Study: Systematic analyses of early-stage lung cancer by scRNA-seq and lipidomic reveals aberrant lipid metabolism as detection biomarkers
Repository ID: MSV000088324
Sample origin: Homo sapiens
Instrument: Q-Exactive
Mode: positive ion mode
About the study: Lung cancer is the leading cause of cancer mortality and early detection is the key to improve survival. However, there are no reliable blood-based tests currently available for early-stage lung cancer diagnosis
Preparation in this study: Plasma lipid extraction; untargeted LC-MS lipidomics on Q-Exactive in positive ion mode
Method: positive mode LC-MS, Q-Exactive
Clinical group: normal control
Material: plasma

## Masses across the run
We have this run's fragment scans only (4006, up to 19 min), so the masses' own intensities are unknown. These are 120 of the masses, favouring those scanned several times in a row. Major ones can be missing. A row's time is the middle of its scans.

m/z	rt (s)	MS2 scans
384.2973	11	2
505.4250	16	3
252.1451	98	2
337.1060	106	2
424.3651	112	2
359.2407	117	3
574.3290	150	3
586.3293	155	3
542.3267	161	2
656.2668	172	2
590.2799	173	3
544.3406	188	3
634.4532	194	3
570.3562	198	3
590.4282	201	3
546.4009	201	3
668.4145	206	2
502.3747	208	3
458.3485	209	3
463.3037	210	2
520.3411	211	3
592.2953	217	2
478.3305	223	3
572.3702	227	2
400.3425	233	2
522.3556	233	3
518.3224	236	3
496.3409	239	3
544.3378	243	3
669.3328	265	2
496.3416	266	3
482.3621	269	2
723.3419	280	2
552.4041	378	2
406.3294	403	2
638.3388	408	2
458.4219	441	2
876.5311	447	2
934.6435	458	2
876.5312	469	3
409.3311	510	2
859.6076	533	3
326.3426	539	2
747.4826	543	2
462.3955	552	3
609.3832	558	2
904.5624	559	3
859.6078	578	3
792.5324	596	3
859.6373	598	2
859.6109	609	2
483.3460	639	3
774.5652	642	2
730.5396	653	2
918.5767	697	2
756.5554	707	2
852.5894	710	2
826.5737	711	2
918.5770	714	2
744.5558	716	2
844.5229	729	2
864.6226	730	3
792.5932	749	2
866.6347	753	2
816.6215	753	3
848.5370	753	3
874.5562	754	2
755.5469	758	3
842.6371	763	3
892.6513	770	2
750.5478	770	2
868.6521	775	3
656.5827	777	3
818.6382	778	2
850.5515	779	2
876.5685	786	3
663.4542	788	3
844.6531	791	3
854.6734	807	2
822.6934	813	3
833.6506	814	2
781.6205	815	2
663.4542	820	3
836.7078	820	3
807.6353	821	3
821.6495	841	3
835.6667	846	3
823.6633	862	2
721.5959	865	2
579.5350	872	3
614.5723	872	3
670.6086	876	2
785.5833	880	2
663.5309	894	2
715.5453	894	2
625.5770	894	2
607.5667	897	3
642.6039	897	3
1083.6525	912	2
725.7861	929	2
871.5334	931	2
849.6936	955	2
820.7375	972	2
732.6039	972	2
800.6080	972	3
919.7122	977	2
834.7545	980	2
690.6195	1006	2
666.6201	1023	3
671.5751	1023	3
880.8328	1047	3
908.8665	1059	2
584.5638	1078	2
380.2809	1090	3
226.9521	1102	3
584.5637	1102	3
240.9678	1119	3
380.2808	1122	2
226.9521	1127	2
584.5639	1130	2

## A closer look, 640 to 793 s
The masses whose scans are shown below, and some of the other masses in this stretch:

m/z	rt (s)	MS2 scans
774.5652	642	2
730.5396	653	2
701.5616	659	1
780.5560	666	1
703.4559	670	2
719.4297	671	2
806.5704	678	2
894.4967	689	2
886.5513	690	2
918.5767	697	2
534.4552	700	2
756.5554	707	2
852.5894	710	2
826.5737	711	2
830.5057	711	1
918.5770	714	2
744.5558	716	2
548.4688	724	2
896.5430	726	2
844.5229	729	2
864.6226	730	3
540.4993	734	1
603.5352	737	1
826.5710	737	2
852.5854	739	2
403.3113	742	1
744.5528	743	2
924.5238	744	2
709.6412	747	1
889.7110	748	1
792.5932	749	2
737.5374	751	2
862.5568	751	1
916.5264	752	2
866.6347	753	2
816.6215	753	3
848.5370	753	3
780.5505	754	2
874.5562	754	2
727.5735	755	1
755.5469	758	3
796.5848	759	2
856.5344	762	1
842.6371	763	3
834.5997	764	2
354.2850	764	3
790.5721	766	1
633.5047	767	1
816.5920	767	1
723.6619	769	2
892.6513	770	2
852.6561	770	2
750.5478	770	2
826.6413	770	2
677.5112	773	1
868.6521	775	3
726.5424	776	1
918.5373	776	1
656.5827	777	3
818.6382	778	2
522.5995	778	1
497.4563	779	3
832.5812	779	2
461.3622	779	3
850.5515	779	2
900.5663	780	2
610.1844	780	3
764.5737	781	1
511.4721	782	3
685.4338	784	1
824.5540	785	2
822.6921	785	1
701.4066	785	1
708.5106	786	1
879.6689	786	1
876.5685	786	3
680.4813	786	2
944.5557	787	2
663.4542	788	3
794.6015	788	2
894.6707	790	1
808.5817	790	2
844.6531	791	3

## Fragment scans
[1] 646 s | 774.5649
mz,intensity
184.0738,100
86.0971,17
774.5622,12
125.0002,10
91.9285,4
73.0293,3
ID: Composition C42H81NO9P+; not identified further. Class: Glycerophospholipids.
Peaks: m/z 86.0971 C5H12N+ | m/z 125.0002 C2H6O4P+ | m/z 184.0738 C5H15NO4P+ | m/z 774.5622 C42H81NO9P+ (precursor)

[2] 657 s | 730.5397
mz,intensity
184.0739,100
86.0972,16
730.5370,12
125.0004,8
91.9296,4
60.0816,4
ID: Lipid: PC 32:2 (C40H76NO8P, [M+H]+).
Peaks: m/z 86.0972 C5H12N+ | m/z 125.0004 C2H6O4P+ | m/z 184.0739 C5H15NO4P+ | m/z 730.5370 C40H77NO8P+ (precursor)

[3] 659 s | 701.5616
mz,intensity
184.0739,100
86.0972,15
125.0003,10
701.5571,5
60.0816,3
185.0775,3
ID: [M+H]+ of SM 34:2;O2, C39H77N2O6P (rule-based lipid annotation). Only the total of carbons and double bonds is known.
Peaks: m/z 86.0972 C5H12N+ | m/z 125.0003 C2H6O4P+ | m/z 184.0739 C5H15NO4P+ | m/z 701.5571 C39H78N2O6P+ (precursor)

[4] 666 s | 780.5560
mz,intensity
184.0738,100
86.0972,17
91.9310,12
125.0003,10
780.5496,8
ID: Fragments are those of a phosphatidylcholine. Mass fits PC 36:5, C44H78NO8P, as [M+H]+. Sum composition; the individual chains are not resolved.
Peaks: m/z 86.0972 C5H12N+ | m/z 125.0003 C2H6O4P+ | m/z 184.0738 C5H15NO4P+ | m/z 780.5496 C44H79NO8P+ (precursor)

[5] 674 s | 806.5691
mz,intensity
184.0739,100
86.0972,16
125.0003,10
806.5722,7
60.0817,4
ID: PC 38:6, C46H80NO8P, [M+H]+; phosphatidylcholine by its class-specific fragments.
Peaks: m/z 86.0972 C5H12N+ | m/z 125.0003 C2H6O4P+ | m/z 184.0739 C5H15NO4P+ | m/z 806.5722 C46H81NO8P+ (precursor)

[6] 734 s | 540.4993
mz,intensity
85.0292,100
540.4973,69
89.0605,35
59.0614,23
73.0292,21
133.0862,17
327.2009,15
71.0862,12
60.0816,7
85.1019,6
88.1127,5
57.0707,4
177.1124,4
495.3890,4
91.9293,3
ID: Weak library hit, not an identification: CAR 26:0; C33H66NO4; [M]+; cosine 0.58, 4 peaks. By mass alone: 89.0605 C4H9O2+, 85.1019 C6H13+, 85.0292 C4H5O2+, 73.0292 C3H5O2+, 71.0862 C5H11+, 60.0816 C3H10N+, 59.0614 C2H7N2+.

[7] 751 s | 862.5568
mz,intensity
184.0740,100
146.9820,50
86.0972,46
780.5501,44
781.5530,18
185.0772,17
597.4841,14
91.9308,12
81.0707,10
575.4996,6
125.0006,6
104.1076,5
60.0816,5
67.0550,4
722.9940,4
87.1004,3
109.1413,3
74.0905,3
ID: By mass alone: 104.1076 C5H14NO+, 86.0972 C5H12N+, 81.0707 C6H9+.

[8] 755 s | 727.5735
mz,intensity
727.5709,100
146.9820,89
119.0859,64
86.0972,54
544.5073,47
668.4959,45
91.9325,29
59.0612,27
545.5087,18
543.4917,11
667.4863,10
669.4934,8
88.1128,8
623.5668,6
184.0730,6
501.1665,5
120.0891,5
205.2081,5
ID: Composition C39H81N2NaO6P+; not identified further. Class: Sphingolipids. This ion alone may not settle the call.
Peaks: m/z 59.0612 C2H7N2+ | m/z 86.0972 C5H12N+ | m/z 88.1128 C5H14N+ | m/z 119.0859 C9H11+ | m/z 669.4934 C35H71N2NaO6P+ (loss of C4H10) | m/z 727.5709 C39H81N2NaO6P+ (precursor)

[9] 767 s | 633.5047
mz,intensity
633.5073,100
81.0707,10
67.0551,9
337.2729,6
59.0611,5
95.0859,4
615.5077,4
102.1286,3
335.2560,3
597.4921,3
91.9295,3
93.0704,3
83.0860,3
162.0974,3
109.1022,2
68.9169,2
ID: Ion formula probably C34H69N2O8+.
Peaks: m/z 59.0611 C2H7N2+ | m/z 67.0551 C5H7+ | m/z 81.0707 C6H9+ | m/z 83.0860 C6H11+ | m/z 93.0704 C7H9+ | m/z 95.0859 C7H11+ | m/z 102.1286 C6H16N+ | m/z 109.1022 C8H13+ | m/z 335.2560 C16H35N2O5+ | m/z 633.5073 C34H69N2O8+ (precursor)
Structure candidates for C34H68N2O8 [M+H]+, most likely first: rhizochalin, CC(N)C(O)CCCCCCCC(=O)CCCCCCCCCCCCCCC(OC1OC(CO)C(O)C(O)C1O)C(C)N 0.39 | CC(N)C(O)CCCCCCCCCCCCCCC(=O)CCCCCCCC(OC1OC(CO)C(O)C(O)C1O)C(C)N 0.09 | none of these 0.52

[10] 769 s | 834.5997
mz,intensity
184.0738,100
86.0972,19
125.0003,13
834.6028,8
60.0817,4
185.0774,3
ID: phosphatidylcholine; PC 40:6; C48H84NO8P; [M+H]+.
Peaks: m/z 60.0817 C3H10N+ | m/z 86.0972 C5H12N+ | m/z 125.0003 C2H6O4P+ | m/z 184.0738 C5H15NO4P+ | m/z 834.6028 C48H85NO8P+ (precursor)

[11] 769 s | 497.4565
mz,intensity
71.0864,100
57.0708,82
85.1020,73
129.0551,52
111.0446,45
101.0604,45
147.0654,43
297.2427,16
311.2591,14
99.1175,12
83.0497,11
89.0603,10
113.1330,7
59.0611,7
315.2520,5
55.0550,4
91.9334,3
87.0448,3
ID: Composition C31H61O4+; not identified further. Class: Fatty Acyls.
Peaks: m/z 57.0708 C4H9+ | m/z 71.0864 C5H11+ | m/z 83.0497 C5H7O+ | m/z 85.1020 C6H13+ | m/z 99.1175 C7H15+ | m/z 101.0604 C5H9O2+ | m/z 111.0446 C6H7O2+ | m/z 113.1330 C8H17+ | m/z 129.0551 C6H9O3+ | m/z 147.0654 C6H11O4+ | m/z 297.2427 C18H33O3+ | m/z 311.2591 C19H35O3+

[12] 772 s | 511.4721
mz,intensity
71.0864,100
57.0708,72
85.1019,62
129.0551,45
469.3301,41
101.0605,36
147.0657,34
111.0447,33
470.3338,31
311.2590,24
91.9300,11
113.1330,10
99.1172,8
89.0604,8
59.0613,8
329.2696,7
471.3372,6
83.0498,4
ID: Composition C32H63O4+; not identified further. Class: Fatty Acyls.
Peaks: m/z 57.0708 C4H9+ | m/z 71.0864 C5H11+ | m/z 85.1019 C6H13+ | m/z 99.1172 C7H15+ | m/z 101.0605 C5H9O2+ | m/z 111.0447 C6H7O2+ | m/z 113.1330 C8H17+ | m/z 129.0551 C6H9O3+ | m/z 147.0657 C6H11O4+ | m/z 311.2590 C19H35O3+ | m/z 329.2696 C19H37O4+

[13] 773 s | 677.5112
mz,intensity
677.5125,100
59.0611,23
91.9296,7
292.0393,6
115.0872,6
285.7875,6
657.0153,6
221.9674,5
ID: Composition C39H74KO6+; not identified further. This ion alone may not settle the call.

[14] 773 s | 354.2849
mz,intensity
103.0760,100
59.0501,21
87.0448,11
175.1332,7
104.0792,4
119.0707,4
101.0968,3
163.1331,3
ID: Likely formula C17H36O6 ([M+NH4]+, ion C17H40NO6+). Class: Organooxygen compounds.
Peaks: m/z 59.0501 C3H7O+ | m/z 87.0448 C4H7O2+ | m/z 103.0760 C5H11O2+ | m/z 175.1332 C9H19O3+
Structure candidates for C17H36O6 [M+NH4]+, most likely first: CCCCOCCOCCOCOCCOCCOCCCC 0.42 | none of these 0.58

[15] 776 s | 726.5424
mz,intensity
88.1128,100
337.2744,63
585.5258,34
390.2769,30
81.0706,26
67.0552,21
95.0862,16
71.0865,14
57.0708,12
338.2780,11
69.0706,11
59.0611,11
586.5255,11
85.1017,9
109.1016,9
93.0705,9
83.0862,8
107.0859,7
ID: Likely the lipid PE O-36:4 (C41H76NO7P, [M+H]+).
Peaks: m/z 57.0708 C4H9+ | m/z 67.0552 C5H7+ | m/z 69.0706 C5H9+ | m/z 71.0865 C5H11+ | m/z 81.0706 C6H9+ | m/z 83.0862 C6H11+ | m/z 85.1017 C6H13+ | m/z 88.1128 C5H14N+ | m/z 93.0705 C7H9+ | m/z 95.0862 C7H11+ | m/z 107.0859 C8H11+ | m/z 109.1016 C8H13+ | m/z 337.2744 C21H37O3+ | m/z 390.2769 C20H41NO4P+ | m/z 585.5258 C39H69O3+ | m/z 586.5255 C38H68NO3+

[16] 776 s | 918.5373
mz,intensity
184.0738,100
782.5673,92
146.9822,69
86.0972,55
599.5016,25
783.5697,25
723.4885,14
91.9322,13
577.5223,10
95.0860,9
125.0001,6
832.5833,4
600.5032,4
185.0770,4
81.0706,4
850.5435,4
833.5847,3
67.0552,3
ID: By mass alone: 95.0860 C7H11+, 86.0972 C5H12N+.

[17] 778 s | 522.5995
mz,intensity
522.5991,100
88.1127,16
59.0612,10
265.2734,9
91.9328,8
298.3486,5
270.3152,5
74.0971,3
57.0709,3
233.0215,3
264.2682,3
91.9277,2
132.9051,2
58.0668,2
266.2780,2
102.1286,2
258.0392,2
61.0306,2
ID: Composition C36H76N+; not identified further.

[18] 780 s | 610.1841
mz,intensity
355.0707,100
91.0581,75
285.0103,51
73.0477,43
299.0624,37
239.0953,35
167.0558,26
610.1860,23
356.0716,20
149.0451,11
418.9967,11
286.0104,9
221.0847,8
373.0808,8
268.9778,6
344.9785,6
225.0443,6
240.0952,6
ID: Likely siloxane background ion.

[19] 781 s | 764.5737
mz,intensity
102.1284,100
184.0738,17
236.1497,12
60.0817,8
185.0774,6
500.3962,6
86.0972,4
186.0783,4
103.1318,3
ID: By mass alone: 102.1284 C6H16N+, 60.0817 C3H10N+.

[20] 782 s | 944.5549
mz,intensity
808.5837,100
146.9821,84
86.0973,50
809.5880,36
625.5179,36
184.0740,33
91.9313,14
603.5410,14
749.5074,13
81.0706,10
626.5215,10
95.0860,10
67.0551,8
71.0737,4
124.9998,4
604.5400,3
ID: By mass alone: 95.0860 C7H11+, 86.0973 C5H12N+, 81.0706 C6H9+, 67.0551 C5H7+.

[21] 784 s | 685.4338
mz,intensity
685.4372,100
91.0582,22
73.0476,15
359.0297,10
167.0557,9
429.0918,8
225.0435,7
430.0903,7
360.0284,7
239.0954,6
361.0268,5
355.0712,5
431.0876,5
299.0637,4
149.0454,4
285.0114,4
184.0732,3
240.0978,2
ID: Likely siloxane background ion.

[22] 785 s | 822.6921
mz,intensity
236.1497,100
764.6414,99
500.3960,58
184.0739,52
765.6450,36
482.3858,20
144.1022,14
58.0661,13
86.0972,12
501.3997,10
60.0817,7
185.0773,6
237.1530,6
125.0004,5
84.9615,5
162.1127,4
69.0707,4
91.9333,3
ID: By mass alone: 86.0972 C5H12N+, 60.0817 C3H10N+, 58.0661 C3H8N+.

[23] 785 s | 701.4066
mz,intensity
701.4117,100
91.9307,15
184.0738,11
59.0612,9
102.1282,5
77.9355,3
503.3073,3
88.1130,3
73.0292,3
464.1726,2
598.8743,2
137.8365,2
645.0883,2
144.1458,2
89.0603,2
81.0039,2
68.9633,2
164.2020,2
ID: By mass alone: 102.1282 C6H16N+, 89.0603 C4H9O2+, 88.1130 C5H14N+, 73.0292 C3H5O2+, 59.0612 C2H7N2+.

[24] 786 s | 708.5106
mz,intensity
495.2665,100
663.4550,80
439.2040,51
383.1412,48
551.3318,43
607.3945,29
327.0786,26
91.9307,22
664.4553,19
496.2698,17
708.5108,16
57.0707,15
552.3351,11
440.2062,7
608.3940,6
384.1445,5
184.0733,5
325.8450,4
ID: Candidate ion formulas, none certain: C37H76NO7P2+ 0.34. Losses from the precursor: C2H7N to 663.4550. By mass alone: 57.0707 C4H9+.

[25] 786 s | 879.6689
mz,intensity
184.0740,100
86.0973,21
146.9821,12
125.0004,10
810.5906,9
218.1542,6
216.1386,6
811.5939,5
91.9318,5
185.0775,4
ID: Ion formula probably C51H93NO8P+.

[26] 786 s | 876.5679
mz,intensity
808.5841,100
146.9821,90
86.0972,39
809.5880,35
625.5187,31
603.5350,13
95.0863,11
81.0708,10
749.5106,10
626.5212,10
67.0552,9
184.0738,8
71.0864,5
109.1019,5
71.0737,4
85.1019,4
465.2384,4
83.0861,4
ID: By mass alone: 95.0863 C7H11+, 86.0972 C5H12N+, 81.0708 C6H9+, 67.0552 C5H7+.

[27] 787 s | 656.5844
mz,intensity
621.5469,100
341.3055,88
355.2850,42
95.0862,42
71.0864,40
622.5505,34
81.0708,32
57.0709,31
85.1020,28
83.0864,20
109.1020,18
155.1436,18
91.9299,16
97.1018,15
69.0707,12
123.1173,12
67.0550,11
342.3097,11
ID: Ion formula probably C39H78NO6+.
Peaks: m/z 57.0709 C4H9+ | m/z 67.0550 C5H7+ | m/z 69.0707 C5H9+ | m/z 71.0864 C5H11+ | m/z 81.0708 C6H9+ | m/z 83.0864 C6H11+ | m/z 85.1020 C6H13+ | m/z 95.0862 C7H11+ | m/z 97.1018 C7H13+ | m/z 109.1020 C8H13+ | m/z 123.1173 C9H15+ | m/z 155.1436 C10H19O+ | m/z 341.3055 C21H41O3+ | m/z 355.2850 C21H39O4+ | m/z 621.5469 C39H73O5+ (loss of H2O + NH3)

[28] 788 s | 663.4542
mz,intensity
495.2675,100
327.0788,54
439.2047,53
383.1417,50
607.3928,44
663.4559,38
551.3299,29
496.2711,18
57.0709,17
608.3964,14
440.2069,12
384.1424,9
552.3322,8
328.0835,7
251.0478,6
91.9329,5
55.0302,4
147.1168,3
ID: Putatively Tris(2,4-di-tert-butylphenyl)phosphate (C42H63O4P, [M+H]+): CC(C)(C)c1ccc(OP(=O)(Oc2ccc(C(C)(C)C)cc2C(C)(C)C)Oc2ccc(C(C)(C)C)cc2C(C)(C)C)c(C(C)(C)C)c1.
Peaks: m/z 327.0788 C18H16O4P+ | m/z 383.1417 C22H24O4P+ | m/z 439.2047 C26H32O4P+ | m/z 495.2675 C30H40O4P+ | m/z 551.3299 C34H48O4P+ | m/z 607.3928 C38H56O4P+ (loss of C4H8) | m/z 663.4559 C42H64O4P+ (precursor)

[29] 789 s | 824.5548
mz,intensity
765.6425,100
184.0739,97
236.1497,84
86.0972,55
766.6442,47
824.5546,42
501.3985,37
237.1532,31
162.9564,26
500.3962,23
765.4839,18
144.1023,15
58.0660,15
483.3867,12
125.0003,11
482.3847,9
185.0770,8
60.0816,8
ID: Losses from the precursor: C3H9N to 765.4839. By mass alone: 86.0972 C5H12N+, 60.0816 C3H10N+, 58.0660 C3H8N+.

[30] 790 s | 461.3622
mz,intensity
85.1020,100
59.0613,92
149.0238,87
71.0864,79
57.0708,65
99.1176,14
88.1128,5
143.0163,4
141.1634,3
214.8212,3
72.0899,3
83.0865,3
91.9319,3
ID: [M+H]+ of C29H48O4; a weak lead is CC(C)CCCCCCCCOC(=O)c1ccccc1C(=O)OCCCCCCCC(C)C or something close to it. Class: Benzene and substituted derivatives.
Peaks: m/z 57.0708 C4H9+ | m/z 71.0864 C5H11+ | m/z 85.1020 C6H13+ | m/z 99.1176 C7H15+ | m/z 149.0238 C8H5O3+
Structure candidates for C29H48O4 [M+H]+, most likely first: CC(C)CCCCCCCCOC(=O)c1ccccc1C(=O)OCCCCCCCC(C)C 0.10 | 1-O-decyl 2-O-undecyl benzene-1,2-dicarboxylate, CCCCCCCCCCCOC(=O)c1ccccc1C(=O)OCCCCCCCCCC 0.08 | CC(C)CCCCCCCCCCOC(=O)c1ccccc1C(=O)OCCCCCC(C)C 0.05 | 1-O-decyl 2-O-(9-methyldecyl) benzene-1,2-dicarboxylate, CCCCCCCCCCOC(=O)c1ccccc1C(=O)OCCCCCCCCC(C)C 0.04 | 2-O-(8-methylnonyl) 1-O-undecyl benzene-1,2-dicarboxylate, CCCCCCCCCCCOC(=O)c1ccccc1C(=O)OCCCCCCCC(C)C 0.03 | none of these 0.70

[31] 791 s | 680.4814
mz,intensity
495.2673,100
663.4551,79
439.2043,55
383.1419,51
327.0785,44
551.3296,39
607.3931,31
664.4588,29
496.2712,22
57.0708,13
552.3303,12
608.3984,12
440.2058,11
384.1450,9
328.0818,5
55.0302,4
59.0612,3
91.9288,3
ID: Elutes with scan 28, and together they fit one molecule, C42H63O4P, as [M+H]+ there and [M+NH4]+ here. [M+NH4]+ of C42H63O4P, probably Tris(2,4-di-tert-butylphenyl)phosphate, CC(C)(C)c1ccc(OP(=O)(Oc2ccc(C(C)(C)C)cc2C(C)(C)C)Oc2ccc(C(C)(C)C)cc2C(C)(C)C)c(C(C)(C)C)c1. Class: Organic phosphoric acids and derivatives.
Peaks: m/z 57.0708 C4H9+ | m/z 327.0785 C18H16O4P+ | m/z 383.1419 C22H24O4P+ | m/z 439.2043 C26H32O4P+ | m/z 495.2673 C30H40O4P+ | m/z 551.3296 C34H48O4P+ | m/z 607.3931 C38H56O4P+ (loss of C4H11N) | m/z 663.4551 C42H64O4P+ (loss of NH3)
Structure candidates for C42H63O4P [M+NH4]+, most likely first: Tris(2,4-di-tert-butylphenyl)phosphate, CC(C)(C)c1ccc(OP(=O)(Oc2ccc(C(C)(C)C)cc2C(C)(C)C)Oc2ccc(C(C)(C)C)cc2C(C)(C)C)c(C(C)(C)C)c1 0.85 | none of these 0.15

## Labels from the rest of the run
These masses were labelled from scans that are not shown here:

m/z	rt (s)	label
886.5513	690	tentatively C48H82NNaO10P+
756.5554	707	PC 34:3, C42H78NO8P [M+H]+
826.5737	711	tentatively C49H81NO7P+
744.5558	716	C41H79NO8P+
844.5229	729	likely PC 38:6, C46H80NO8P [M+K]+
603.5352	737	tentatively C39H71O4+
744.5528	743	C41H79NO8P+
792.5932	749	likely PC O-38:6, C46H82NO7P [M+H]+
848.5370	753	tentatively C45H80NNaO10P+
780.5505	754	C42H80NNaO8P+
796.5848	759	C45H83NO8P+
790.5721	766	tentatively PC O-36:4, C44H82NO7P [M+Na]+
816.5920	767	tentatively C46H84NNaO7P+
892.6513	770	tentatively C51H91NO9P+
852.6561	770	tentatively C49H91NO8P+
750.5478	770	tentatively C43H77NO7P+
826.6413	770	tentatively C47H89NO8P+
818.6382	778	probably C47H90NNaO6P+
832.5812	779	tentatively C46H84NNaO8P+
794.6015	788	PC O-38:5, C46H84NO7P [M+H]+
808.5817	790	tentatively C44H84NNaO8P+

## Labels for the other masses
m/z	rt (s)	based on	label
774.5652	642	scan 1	C42H81NO9P+
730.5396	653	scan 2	PC 32:2, C40H76NO8P [M+H]+
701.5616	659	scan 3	SM 34:2;O2, C39H77N2O6P [M+H]+
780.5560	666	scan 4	PC 36:5, C44H78NO8P [M+H]+
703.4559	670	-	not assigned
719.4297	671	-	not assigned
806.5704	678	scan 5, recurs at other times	PC 38:6, C46H80NO8P [M+H]+ (perhaps background, or a peak's tail)
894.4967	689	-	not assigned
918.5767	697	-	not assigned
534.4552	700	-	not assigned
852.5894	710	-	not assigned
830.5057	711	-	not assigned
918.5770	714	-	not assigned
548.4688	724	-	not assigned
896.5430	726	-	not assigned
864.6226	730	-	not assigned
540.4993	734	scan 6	not assigned
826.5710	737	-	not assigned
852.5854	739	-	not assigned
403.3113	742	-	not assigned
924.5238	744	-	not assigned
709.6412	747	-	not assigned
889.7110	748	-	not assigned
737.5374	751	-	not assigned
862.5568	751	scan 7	not assigned
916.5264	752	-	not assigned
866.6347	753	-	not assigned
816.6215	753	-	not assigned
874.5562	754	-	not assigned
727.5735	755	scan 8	probably C39H81N2NaO6P+
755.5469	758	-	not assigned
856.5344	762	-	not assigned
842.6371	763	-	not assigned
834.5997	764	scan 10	PC 40:6, C48H84NO8P [M+H]+
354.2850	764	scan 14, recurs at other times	probably C17H36O6 [M+NH4]+ (perhaps background, or a peak's tail)
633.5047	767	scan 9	tentatively C34H69N2O8+
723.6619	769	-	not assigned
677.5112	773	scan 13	probably C39H74KO6+
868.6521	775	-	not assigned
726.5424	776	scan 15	likely PE O-36:4, C41H76NO7P [M+H]+
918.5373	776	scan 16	not assigned
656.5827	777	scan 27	tentatively C39H78NO6+
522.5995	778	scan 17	probably C36H76N+
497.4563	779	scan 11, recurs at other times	C31H61O4+ (perhaps background, or a peak's tail)
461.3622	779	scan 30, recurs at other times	tentatively CC(C)CCCCCCCCOC(=O)c1ccccc1C(=O)OCCCCCCCC(C)C or an isomer, C29H48O4 [M+H]+, usually a lab contaminant (perhaps background, or a peak's tail)
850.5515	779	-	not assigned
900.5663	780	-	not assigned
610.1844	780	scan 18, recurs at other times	probably a siloxane background ion (perhaps background, or a peak's tail)
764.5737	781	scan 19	not assigned
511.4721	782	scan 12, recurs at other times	C32H63O4+ (perhaps background, or a peak's tail)
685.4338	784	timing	probably [M+Na]+ of the molecule that gives 663.4542 (putatively Tris(2,4-di-tert-butylphenyl)phosphate), usually a lab contaminant
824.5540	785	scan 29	not assigned
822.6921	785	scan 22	not assigned
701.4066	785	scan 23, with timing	probably [M+K]+ of the molecule that gives 663.4542 (putatively Tris(2,4-di-tert-butylphenyl)phosphate), usually a lab contaminant
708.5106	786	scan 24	not assigned
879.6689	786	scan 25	perhaps an isotope peak of C51H93NO8P+
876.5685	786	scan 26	not assigned
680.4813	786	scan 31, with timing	probably [M+NH4]+ of the molecule that gives 663.4542 (putatively Tris(2,4-di-tert-butylphenyl)phosphate), usually a lab contaminant
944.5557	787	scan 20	not assigned
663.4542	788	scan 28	putatively Tris(2,4-di-tert-butylphenyl)phosphate, C42H63O4P [M+H]+, usually a lab contaminant
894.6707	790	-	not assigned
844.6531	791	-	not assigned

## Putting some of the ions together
- At 788 s, 4 masses probably come from one molecule, putatively Tris(2,4-di-tert-butylphenyl)phosphate (C42H63O4P), usually a lab contaminant: 663.4542 [M+H]+, 685.4338 [M+Na]+, 680.4813 [M+NH4]+ and 701.4066 [M+K]+.